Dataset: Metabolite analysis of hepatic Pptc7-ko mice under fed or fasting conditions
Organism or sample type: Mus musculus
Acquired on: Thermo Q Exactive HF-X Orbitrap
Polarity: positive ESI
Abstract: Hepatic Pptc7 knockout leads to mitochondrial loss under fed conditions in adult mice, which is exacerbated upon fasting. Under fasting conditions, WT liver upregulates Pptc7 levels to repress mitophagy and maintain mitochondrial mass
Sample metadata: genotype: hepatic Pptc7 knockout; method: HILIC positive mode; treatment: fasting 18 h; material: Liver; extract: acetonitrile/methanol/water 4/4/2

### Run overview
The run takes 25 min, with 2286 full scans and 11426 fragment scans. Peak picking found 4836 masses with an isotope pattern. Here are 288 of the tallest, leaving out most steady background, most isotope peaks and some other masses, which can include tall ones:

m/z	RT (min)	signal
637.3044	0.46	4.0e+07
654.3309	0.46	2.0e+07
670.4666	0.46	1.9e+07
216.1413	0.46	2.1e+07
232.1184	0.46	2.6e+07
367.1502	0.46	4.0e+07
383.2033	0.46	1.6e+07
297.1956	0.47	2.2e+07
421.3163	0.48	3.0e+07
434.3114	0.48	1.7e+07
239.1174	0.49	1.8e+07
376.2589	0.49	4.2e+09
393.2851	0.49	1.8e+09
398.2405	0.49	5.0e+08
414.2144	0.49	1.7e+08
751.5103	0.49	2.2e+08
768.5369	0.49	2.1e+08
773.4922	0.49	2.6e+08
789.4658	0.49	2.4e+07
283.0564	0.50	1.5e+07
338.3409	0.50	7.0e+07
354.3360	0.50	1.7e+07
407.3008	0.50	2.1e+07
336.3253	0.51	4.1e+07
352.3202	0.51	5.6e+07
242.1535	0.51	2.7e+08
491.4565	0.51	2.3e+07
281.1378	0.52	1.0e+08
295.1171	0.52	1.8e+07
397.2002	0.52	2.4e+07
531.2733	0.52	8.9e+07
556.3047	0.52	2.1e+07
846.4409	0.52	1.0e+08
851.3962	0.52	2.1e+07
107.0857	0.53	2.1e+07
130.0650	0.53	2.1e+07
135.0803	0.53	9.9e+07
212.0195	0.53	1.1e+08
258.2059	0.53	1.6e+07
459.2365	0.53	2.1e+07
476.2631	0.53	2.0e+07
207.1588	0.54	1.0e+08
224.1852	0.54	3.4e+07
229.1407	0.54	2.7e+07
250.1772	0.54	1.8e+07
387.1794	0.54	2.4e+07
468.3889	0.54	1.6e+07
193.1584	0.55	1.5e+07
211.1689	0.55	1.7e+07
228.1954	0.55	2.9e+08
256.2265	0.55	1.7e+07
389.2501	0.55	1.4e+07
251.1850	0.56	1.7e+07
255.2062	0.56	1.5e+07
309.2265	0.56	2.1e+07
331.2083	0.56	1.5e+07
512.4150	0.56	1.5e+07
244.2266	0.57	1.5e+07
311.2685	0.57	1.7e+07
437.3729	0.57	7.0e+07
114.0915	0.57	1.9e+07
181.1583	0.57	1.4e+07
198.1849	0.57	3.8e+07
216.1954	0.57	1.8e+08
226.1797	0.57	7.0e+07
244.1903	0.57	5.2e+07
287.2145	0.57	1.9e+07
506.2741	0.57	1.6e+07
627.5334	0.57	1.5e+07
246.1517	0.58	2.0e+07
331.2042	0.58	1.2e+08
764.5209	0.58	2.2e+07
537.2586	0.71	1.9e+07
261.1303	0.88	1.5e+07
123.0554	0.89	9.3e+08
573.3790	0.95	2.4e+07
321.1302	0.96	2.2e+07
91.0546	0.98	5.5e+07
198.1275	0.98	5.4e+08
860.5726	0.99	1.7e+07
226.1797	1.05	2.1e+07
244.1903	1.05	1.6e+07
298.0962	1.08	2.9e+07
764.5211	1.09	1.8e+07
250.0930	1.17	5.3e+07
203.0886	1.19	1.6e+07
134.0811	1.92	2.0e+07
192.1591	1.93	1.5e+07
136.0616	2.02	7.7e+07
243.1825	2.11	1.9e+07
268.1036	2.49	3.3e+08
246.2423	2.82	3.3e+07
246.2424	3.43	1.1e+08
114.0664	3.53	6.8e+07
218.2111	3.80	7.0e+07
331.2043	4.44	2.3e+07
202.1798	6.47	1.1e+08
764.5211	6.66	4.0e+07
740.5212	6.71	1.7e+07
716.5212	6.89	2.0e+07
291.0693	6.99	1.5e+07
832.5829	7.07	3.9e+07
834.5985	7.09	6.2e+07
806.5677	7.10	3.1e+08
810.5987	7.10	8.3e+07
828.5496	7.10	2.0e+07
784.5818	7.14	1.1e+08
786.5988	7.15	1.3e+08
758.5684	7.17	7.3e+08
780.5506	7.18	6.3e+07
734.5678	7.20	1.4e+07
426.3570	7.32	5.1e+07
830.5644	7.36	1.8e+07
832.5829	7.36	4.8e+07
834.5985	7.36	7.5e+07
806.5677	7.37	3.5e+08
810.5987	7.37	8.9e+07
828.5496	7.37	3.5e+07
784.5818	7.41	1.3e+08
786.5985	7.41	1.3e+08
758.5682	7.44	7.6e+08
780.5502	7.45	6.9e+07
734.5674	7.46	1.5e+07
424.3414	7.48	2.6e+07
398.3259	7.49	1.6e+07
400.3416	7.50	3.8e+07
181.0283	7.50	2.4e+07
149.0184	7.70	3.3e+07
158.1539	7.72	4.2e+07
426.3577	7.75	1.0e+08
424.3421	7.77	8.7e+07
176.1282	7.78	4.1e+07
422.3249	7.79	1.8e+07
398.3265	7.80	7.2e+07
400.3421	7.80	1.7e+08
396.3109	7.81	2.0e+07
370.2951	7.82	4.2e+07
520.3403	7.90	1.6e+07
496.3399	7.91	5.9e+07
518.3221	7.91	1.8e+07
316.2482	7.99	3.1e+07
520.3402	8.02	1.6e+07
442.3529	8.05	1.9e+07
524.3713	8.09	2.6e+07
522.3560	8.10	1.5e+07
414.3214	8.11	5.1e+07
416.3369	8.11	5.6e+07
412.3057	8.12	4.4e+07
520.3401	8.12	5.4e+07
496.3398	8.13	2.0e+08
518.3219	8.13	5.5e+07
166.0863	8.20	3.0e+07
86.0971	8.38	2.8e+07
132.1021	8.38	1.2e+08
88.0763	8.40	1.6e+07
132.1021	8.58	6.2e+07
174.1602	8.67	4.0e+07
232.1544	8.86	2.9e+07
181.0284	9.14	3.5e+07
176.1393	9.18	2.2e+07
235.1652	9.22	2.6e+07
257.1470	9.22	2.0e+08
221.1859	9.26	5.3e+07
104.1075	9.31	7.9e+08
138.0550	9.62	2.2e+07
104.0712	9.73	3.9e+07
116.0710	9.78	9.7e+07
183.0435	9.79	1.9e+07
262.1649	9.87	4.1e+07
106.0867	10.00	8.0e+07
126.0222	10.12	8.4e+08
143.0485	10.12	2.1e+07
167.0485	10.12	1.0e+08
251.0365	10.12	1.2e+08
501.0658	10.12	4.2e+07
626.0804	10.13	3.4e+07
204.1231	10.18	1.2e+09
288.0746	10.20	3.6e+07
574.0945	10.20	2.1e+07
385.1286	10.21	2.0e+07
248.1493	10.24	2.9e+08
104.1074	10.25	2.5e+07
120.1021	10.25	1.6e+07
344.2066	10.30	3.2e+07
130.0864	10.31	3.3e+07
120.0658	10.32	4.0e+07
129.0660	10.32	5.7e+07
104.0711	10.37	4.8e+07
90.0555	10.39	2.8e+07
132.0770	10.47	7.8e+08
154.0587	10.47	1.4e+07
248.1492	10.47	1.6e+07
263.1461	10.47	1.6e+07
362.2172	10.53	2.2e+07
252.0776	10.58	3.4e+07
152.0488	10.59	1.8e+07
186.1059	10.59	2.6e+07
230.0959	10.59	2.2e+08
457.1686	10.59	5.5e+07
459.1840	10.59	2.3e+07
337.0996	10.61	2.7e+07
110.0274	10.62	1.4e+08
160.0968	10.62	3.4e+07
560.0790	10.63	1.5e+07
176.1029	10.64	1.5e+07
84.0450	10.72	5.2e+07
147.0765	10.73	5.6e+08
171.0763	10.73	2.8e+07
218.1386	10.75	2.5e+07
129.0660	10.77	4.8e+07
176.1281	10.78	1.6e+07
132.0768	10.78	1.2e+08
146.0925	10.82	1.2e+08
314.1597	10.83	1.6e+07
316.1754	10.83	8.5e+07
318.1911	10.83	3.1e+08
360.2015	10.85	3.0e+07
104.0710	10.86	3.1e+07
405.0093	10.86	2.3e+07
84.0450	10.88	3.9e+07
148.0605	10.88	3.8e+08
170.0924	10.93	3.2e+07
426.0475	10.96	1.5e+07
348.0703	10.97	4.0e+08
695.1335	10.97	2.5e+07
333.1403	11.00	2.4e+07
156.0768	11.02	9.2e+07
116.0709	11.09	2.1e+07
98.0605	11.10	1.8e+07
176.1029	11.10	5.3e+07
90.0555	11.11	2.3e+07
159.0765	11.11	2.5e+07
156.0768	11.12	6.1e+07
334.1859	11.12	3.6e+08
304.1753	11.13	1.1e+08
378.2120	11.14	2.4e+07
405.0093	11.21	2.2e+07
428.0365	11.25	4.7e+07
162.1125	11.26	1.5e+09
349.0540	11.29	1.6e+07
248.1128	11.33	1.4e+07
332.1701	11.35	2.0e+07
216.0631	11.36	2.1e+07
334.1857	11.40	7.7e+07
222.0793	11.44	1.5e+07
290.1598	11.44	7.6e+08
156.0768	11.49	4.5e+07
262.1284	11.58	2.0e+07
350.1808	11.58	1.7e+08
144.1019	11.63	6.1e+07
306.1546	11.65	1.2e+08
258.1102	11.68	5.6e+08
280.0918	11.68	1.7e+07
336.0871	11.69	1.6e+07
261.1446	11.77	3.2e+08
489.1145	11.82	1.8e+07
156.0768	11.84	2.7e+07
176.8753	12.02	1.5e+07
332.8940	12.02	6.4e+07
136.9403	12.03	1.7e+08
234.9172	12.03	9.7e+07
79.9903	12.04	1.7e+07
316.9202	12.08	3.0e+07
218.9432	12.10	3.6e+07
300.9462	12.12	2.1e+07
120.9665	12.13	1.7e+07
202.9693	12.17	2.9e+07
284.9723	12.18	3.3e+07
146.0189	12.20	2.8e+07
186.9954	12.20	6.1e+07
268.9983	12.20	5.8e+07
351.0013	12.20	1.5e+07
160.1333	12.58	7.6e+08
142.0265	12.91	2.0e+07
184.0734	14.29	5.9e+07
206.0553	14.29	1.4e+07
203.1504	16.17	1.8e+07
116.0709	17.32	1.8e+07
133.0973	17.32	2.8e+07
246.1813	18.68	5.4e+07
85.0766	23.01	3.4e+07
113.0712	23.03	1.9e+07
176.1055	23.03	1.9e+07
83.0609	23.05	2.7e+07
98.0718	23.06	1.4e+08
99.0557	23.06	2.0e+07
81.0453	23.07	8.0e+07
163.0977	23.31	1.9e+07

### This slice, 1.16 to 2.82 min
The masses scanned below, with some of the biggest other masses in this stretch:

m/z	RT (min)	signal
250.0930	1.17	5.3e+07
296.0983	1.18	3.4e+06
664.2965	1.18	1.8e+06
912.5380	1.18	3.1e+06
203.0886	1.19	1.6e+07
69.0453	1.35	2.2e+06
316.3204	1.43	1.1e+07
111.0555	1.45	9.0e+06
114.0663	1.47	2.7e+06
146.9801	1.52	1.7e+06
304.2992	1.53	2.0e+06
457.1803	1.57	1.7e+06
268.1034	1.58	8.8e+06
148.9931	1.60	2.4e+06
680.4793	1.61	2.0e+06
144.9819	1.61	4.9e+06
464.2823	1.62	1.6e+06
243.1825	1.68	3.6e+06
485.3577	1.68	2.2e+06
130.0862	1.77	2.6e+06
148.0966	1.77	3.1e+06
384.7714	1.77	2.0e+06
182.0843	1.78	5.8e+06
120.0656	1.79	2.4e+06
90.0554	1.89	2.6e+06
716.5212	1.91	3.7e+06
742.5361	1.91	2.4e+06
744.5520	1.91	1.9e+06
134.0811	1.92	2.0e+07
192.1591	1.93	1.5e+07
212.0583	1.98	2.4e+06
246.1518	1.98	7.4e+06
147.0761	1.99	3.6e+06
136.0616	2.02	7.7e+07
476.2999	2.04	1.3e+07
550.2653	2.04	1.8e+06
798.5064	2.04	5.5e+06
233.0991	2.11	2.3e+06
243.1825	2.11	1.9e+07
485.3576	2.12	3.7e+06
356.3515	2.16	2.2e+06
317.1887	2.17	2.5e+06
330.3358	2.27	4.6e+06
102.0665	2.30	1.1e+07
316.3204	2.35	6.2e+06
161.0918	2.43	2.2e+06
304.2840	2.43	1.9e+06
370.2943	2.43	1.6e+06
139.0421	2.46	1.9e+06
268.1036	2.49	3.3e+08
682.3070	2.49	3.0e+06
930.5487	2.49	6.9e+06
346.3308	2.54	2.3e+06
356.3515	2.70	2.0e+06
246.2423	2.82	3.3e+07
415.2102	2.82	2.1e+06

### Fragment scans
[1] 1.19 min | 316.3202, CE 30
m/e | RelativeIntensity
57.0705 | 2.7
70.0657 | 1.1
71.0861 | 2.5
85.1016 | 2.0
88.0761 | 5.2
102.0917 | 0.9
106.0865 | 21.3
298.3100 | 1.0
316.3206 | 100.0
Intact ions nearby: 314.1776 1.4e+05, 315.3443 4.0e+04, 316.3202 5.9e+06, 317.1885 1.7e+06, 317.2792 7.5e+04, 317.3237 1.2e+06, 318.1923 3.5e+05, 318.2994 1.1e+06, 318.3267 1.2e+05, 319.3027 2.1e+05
Ion formula C19H42NO2+; adduct and structure open. (p = 1.00)

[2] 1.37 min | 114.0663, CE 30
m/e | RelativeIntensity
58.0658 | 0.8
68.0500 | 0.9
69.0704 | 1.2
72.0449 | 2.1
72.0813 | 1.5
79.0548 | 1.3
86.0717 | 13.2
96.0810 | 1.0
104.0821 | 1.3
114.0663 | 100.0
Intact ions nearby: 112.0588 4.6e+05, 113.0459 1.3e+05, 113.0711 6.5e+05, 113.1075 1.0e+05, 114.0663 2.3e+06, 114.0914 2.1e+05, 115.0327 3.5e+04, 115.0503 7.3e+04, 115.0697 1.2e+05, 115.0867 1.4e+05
Neutral losses: CO to 86.0717. [M+H]+ of C4H7N3O; a weak lead is Creatinine, CN1CC(=O)NC1=N or something close to it. (p = 0.53). Likely class: Carboxylic acids and derivatives.
Possible structures (probability): Creatinine, CN1CC(=O)NC1=N as [M+H]+ (0.27); Creatine, CN(CC(=O)O)C(=N)N as [M+H-H2O]+ (0.07); something else (0.66)

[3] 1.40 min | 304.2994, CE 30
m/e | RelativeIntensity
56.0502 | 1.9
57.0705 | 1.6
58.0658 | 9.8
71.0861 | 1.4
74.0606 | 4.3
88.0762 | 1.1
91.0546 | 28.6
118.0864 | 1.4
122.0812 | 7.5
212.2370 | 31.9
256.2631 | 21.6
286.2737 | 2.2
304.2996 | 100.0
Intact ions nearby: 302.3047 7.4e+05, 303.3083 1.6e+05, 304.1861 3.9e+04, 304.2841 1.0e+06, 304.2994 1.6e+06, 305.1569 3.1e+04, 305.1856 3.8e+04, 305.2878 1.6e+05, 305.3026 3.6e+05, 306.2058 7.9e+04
Likely Benzododecinium, CCCCCCCCCCCC[N+](C)(C)Cc1ccccc1 or a close isomer (C21H38N, [M]+). (p = 0.88). Likely class: Benzene and substituted derivatives.
Possible structures for C21H38N [M]+ (probability): Benzododecinium, CCCCCCCCCCCC[N+](C)(C)Cc1ccccc1 (0.45); something else (0.55)

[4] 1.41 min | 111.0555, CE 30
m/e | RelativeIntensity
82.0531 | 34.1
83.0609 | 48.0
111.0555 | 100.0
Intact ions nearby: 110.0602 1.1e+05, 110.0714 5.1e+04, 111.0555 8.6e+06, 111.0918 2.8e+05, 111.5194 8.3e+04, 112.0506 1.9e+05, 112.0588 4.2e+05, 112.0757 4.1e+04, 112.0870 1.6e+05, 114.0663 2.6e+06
Neutral losses: CO to 83.0609. [M+H]+ of C5H6N2O; best candidate, uncertain: Imidazole-4-acetaldehyde, O=CCc1c[nH]cn1. (p = 0.59). Likely class: Azoles.
Possible structures for C5H6N2O [M+H]+ (probability): Imidazole-4-acetaldehyde, O=CCc1c[nH]cn1 (0.59); something else (0.41)

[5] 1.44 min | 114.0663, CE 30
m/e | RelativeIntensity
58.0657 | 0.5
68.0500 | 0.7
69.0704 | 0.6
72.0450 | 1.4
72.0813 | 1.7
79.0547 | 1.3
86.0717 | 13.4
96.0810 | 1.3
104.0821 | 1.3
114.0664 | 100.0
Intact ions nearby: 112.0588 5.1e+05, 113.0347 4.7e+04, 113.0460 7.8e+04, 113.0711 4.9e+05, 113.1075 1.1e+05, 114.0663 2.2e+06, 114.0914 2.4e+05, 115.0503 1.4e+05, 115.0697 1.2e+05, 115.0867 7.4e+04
Neutral losses: CO to 86.0717. [M+H]+ of C4H7N3O; a weak lead is Creatinine, CN1CC(=O)NC1=N or something close to it. (p = 0.54). Likely class: Carboxylic acids and derivatives.
Possible structures (probability): Creatinine, CN1CC(=O)NC1=N as [M+H]+ (0.27); Creatine, CN(CC(=O)O)C(=N)N as [M+H-H2O]+ (0.07); something else (0.66)

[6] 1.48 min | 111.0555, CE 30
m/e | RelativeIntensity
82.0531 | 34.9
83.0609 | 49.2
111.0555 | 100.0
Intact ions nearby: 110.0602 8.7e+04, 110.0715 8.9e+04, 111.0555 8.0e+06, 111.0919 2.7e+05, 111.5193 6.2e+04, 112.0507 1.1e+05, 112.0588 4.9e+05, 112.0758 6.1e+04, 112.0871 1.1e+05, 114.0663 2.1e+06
Neutral losses: CO to 83.0609. [M+H]+ of C5H6N2O; best candidate, uncertain: Imidazole-4-acetaldehyde, O=CCc1c[nH]cn1. (p = 0.59). Likely class: Azoles.
Possible structures for C5H6N2O [M+H]+ (probability): Imidazole-4-acetaldehyde, O=CCc1c[nH]cn1 (0.59); something else (0.41)

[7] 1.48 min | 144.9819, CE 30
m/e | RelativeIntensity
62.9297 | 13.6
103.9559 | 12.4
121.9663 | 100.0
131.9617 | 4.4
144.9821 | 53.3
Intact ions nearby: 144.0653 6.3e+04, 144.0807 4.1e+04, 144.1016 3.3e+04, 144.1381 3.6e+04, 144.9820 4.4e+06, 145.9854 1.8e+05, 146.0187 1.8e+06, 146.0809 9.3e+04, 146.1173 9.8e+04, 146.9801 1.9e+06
Reads as inorganic or metal-containing ion. (p = 0.80)

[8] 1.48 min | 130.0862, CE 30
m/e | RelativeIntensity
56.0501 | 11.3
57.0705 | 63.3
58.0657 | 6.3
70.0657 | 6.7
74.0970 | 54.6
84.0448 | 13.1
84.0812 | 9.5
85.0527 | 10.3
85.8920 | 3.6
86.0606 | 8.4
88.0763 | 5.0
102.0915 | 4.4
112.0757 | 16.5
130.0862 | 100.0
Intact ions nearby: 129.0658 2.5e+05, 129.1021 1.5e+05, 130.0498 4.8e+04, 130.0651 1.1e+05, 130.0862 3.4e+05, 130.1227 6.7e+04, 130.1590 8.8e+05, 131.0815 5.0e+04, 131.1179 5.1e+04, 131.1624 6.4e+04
C6H12NO2+; most likely C6H11NO2 as [M+H]+. No structure assigned. (p = 0.70) The spectrum may be mixed.

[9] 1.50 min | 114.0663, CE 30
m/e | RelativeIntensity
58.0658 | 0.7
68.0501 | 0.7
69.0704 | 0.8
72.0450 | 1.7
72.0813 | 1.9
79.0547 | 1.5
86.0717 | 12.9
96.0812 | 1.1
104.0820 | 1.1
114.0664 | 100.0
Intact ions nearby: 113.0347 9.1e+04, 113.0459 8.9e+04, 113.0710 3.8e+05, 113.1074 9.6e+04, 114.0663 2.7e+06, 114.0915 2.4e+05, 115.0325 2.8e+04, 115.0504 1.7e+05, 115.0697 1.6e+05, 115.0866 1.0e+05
Neutral losses: CO to 86.0717. [M+H]+ of C4H7N3O; a weak lead is Creatinine, CN1CC(=O)NC1=N or something close to it. (p = 0.53).
Possible structures (probability): Creatinine, CN1CC(=O)NC1=N as [M+H]+ (0.27); Creatine, CN(CC(=O)O)C(=N)N as [M+H-H2O]+ (0.07); something else (0.66)

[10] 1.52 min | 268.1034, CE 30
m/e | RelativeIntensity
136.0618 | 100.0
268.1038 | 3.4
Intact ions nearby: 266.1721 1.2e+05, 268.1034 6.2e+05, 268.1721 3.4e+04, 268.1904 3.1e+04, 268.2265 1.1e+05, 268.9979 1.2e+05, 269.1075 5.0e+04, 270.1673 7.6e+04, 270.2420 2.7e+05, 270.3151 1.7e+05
Neutral losses: C5H8O4 to 136.0618. Ion formula probably C10H14N5O4+. (p = 0.67).
Possible structures for C10H13N5O4 [M+H]+ (probability): 2-(hydroxymethyl)-5-(2-imino-1H-purin-9-yl)oxolane-3,4-diol, N=c1nc2c(c[nH]1)ncn2C1OC(CO)C(O)C1O (0.09); Adenosine, Nc1ncnc2c1ncn2C1OC(CO)C(O)C1O (0.05); something else (0.86)

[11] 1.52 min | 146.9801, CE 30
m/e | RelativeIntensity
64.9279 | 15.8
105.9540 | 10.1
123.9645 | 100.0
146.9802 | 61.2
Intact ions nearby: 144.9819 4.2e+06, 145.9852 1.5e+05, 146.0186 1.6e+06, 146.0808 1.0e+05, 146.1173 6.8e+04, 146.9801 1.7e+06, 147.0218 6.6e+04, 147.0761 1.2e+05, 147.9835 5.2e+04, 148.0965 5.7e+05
Reads as magnesium adduct ion (MgC2H4N2O2Cl+). (p = 0.69)

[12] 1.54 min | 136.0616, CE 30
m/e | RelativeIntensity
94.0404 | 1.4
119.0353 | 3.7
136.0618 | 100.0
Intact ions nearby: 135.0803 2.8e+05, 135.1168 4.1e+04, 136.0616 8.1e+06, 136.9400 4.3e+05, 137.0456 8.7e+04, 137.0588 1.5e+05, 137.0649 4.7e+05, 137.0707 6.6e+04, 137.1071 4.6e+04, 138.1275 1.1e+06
Neutral losses: NH3 to 119.0353. Ion formula C5H6N5+; adduct and structure open. (p = 1.00)

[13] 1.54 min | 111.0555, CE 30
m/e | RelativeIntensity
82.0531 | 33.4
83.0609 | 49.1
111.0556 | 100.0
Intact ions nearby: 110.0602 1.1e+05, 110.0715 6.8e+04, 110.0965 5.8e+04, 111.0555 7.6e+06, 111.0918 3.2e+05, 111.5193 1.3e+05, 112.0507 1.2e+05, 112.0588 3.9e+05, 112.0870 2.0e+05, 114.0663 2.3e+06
Neutral losses: CO to 83.0609. [M+H]+ of C5H6N2O; best candidate, uncertain: Imidazole-4-acetaldehyde, O=CCc1c[nH]cn1. (p = 0.59). Likely class: Azoles.
Possible structures for C5H6N2O [M+H]+ (probability): Imidazole-4-acetaldehyde, O=CCc1c[nH]cn1 (0.59); something else (0.41)

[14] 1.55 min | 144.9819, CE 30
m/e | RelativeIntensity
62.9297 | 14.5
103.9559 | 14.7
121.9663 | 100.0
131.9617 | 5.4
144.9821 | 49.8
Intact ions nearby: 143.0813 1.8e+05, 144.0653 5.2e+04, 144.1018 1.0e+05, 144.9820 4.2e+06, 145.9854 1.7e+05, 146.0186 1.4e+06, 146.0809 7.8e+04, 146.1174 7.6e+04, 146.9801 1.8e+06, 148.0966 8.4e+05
Reads as inorganic or metal-containing ion. (p = 0.80)

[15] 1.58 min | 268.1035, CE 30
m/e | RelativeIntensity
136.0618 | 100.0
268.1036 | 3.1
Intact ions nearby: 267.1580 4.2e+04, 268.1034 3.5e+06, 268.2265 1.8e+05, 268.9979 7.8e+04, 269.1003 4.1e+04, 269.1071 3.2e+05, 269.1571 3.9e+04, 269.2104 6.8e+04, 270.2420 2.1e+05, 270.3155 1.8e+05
Neutral losses: C5H8O4 to 136.0618. Ion formula C10H14N5O4+; adduct and structure open. A better scan would help confirm this. (p = 0.98).
Possible structures for C10H13N5O4 [M+H]+ (probability): Adenosine, Nc1ncnc2c1ncn2C1OC(CO)C(O)C1O (0.25); 2-(hydroxymethyl)-5-(2-imino-1H-purin-9-yl)oxolane-3,4-diol, N=c1nc2c(c[nH]1)ncn2C1OC(CO)C(O)C1O (0.07); Nc1nncc2c1ncn2C1OC(CO)C(O)C1O (0.03); something else (0.65)

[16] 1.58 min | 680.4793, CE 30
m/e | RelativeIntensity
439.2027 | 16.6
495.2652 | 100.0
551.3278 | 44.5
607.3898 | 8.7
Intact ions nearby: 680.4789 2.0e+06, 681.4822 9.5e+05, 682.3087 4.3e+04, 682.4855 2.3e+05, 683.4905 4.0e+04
[M+NH4]+ of C42H63O4P; a weak lead is Tris(2,4-di-tert-butylphenyl)phosphate, CC(C)(C)c1ccc(OP(=O)(Oc2ccc(C(C)(C)C)cc2C(C)(C)C)Oc2ccc(C(C)(C)C)cc2C(C)(C)C)c(C(C)(C)C)c1 or something close to it. (p = 0.63). Likely class: Organic phosphoric acids and derivatives.
Possible structures for C42H63O4P [M+NH4]+ (probability): Tris(2,4-di-tert-butylphenyl)phosphate, CC(C)(C)c1ccc(OP(=O)(Oc2ccc(C(C)(C)C)cc2C(C)(C)C)Oc2ccc(C(C)(C)C)cc2C(C)(C)C)c(C(C)(C)C)c1 (0.32); something else (0.68)

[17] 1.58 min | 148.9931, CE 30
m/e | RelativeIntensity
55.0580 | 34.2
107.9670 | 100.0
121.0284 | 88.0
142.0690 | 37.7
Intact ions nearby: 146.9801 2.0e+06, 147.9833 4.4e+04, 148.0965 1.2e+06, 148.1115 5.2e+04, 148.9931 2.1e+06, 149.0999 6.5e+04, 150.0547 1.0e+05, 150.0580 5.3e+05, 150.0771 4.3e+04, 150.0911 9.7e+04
Ion formula probably C4H6ClN2S+. A better scan would help confirm this.

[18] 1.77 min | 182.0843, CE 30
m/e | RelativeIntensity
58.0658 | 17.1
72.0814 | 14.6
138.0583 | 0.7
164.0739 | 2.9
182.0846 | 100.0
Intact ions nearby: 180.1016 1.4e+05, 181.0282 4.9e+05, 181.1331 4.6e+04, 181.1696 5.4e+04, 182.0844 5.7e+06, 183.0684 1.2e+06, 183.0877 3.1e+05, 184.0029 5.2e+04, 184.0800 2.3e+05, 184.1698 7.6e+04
C6H16NO3S+; most likely C6H15NO3S as [M+H]+. No structure assigned. (p = 0.97).
Possible structures for C6H15NO3S [M+H]+ (probability): CN(C)CCS(=O)(=O)CCO (in silico) (0.14); something else (0.86)

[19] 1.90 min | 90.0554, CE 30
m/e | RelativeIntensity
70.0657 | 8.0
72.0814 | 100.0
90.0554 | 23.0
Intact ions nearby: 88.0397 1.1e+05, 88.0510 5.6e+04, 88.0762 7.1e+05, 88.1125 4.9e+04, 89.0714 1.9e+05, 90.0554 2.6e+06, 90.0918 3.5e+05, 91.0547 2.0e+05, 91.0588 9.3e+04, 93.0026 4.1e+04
Ion formula probably C3H8NO2+. Some main peaks are unassigned, so the spectrum may be mixed.

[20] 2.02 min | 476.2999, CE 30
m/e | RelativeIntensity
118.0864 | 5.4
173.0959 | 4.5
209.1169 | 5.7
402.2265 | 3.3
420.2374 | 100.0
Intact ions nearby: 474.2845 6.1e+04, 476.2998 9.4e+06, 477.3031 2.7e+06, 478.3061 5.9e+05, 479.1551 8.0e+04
C27H42NO6+; most likely C27H41NO6 as [M+H]+. No structure assigned. (p = 0.99).
Possible structures for C27H41NO6 [M+H]+ (probability): CC(C)(c1ccc(OCC(O)CO)cc1)c1ccc(OCC(O)CN(CCO)C(C)(C)C)cc1 (in silico) (0.15); something else (0.85)

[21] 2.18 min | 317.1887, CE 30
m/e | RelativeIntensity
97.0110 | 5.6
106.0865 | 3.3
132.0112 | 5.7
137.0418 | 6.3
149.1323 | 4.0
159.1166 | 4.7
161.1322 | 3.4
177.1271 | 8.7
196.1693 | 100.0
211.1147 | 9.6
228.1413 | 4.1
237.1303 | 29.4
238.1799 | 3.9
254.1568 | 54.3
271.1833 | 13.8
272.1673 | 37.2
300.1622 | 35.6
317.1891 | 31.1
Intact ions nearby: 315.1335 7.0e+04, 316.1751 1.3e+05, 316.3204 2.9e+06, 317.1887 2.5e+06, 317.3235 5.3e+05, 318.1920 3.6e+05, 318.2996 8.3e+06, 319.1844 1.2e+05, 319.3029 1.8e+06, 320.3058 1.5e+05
C15H29N2O3S+; most likely C15H28N2O3S as [M+H]+. No structure assigned. (p = 0.77)

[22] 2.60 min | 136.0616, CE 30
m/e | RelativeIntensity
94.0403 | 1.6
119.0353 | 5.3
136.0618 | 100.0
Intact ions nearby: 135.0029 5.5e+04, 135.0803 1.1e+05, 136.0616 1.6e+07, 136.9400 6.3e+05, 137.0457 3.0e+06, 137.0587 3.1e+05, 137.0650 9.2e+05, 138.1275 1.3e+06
Neutral losses: NH3 to 119.0353. Ion formula C5H6N5+; adduct and structure open. (p = 1.00)

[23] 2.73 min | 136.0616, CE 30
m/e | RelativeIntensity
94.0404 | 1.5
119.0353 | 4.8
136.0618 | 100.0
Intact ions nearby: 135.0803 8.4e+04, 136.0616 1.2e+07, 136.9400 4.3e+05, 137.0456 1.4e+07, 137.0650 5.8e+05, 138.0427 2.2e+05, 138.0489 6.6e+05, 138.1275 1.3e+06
Neutral losses: NH3 to 119.0353. Ion formula C5H6N5+; adduct and structure open. (p = 1.00)

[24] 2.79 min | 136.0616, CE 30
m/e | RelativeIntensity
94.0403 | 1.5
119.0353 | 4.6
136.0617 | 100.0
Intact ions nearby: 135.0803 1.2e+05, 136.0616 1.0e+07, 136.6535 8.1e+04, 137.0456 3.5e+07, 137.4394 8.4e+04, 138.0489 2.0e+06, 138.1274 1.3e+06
Neutral losses: NH3 to 119.0353. Ion formula C5H6N5+; adduct and structure open. (p = 1.00)

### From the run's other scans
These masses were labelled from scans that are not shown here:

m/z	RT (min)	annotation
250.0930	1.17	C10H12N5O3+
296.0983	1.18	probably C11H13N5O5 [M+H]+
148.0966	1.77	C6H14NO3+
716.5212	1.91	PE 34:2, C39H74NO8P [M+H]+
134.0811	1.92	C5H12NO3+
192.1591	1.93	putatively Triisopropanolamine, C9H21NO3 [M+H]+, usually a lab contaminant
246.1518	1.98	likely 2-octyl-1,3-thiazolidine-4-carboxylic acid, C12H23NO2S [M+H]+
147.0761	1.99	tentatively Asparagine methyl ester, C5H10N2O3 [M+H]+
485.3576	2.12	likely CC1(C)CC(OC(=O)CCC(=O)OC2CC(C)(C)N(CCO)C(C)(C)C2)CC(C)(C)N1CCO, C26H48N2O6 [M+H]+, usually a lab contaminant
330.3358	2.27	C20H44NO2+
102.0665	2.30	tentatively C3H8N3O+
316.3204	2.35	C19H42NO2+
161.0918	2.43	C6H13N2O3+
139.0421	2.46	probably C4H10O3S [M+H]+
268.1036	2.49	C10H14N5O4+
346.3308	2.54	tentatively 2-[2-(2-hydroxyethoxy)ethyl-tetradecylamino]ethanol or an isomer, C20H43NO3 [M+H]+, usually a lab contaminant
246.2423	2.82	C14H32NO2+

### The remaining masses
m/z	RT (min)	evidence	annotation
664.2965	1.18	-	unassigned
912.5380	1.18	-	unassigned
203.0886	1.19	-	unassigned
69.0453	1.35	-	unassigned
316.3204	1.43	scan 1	C19H42NO2+
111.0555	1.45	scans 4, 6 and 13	tentatively Imidazole-4-acetaldehyde, C5H6N2O [M+H]+
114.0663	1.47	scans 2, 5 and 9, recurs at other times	tentatively Creatinine or an isomer, C4H7N3O [M+H]+ (perhaps background, or a peak's tail)
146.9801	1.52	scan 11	probably a magnesium adduct ion
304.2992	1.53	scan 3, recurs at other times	likely Benzododecinium or an isomer, C21H38N [M]+, usually a lab contaminant (perhaps background, or a peak's tail)
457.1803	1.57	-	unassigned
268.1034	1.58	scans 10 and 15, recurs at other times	tentatively C10H14N5O4+ (perhaps background, or a peak's tail)
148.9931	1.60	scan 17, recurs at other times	tentatively C4H6ClN2S+ (perhaps background, or a peak's tail)
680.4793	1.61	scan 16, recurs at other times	tentatively Tris(2,4-di-tert-butylphenyl)phosphate or an isomer, C42H63O4P [M+NH4]+, usually a lab contaminant (perhaps background, or a peak's tail)
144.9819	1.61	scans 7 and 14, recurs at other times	probably an inorganic or metal-containing ion (perhaps background, or a peak's tail)
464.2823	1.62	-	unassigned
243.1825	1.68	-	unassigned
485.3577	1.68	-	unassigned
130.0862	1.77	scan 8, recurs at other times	probably C6H11NO2 [M+H]+ (the spectrum may be mixed) (perhaps background, or a peak's tail)
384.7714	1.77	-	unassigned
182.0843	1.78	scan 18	probably C6H15NO3S [M+H]+
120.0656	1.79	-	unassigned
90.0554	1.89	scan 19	tentatively C3H8NO2+ (the spectrum may be mixed)
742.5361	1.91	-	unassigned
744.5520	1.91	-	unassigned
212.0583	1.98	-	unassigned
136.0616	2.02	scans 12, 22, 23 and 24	C5H6N5+
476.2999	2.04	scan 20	probably C27H41NO6 [M+H]+
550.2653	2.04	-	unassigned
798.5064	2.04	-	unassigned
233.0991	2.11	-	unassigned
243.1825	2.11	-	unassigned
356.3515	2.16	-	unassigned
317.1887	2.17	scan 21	probably C15H28N2O3S [M+H]+
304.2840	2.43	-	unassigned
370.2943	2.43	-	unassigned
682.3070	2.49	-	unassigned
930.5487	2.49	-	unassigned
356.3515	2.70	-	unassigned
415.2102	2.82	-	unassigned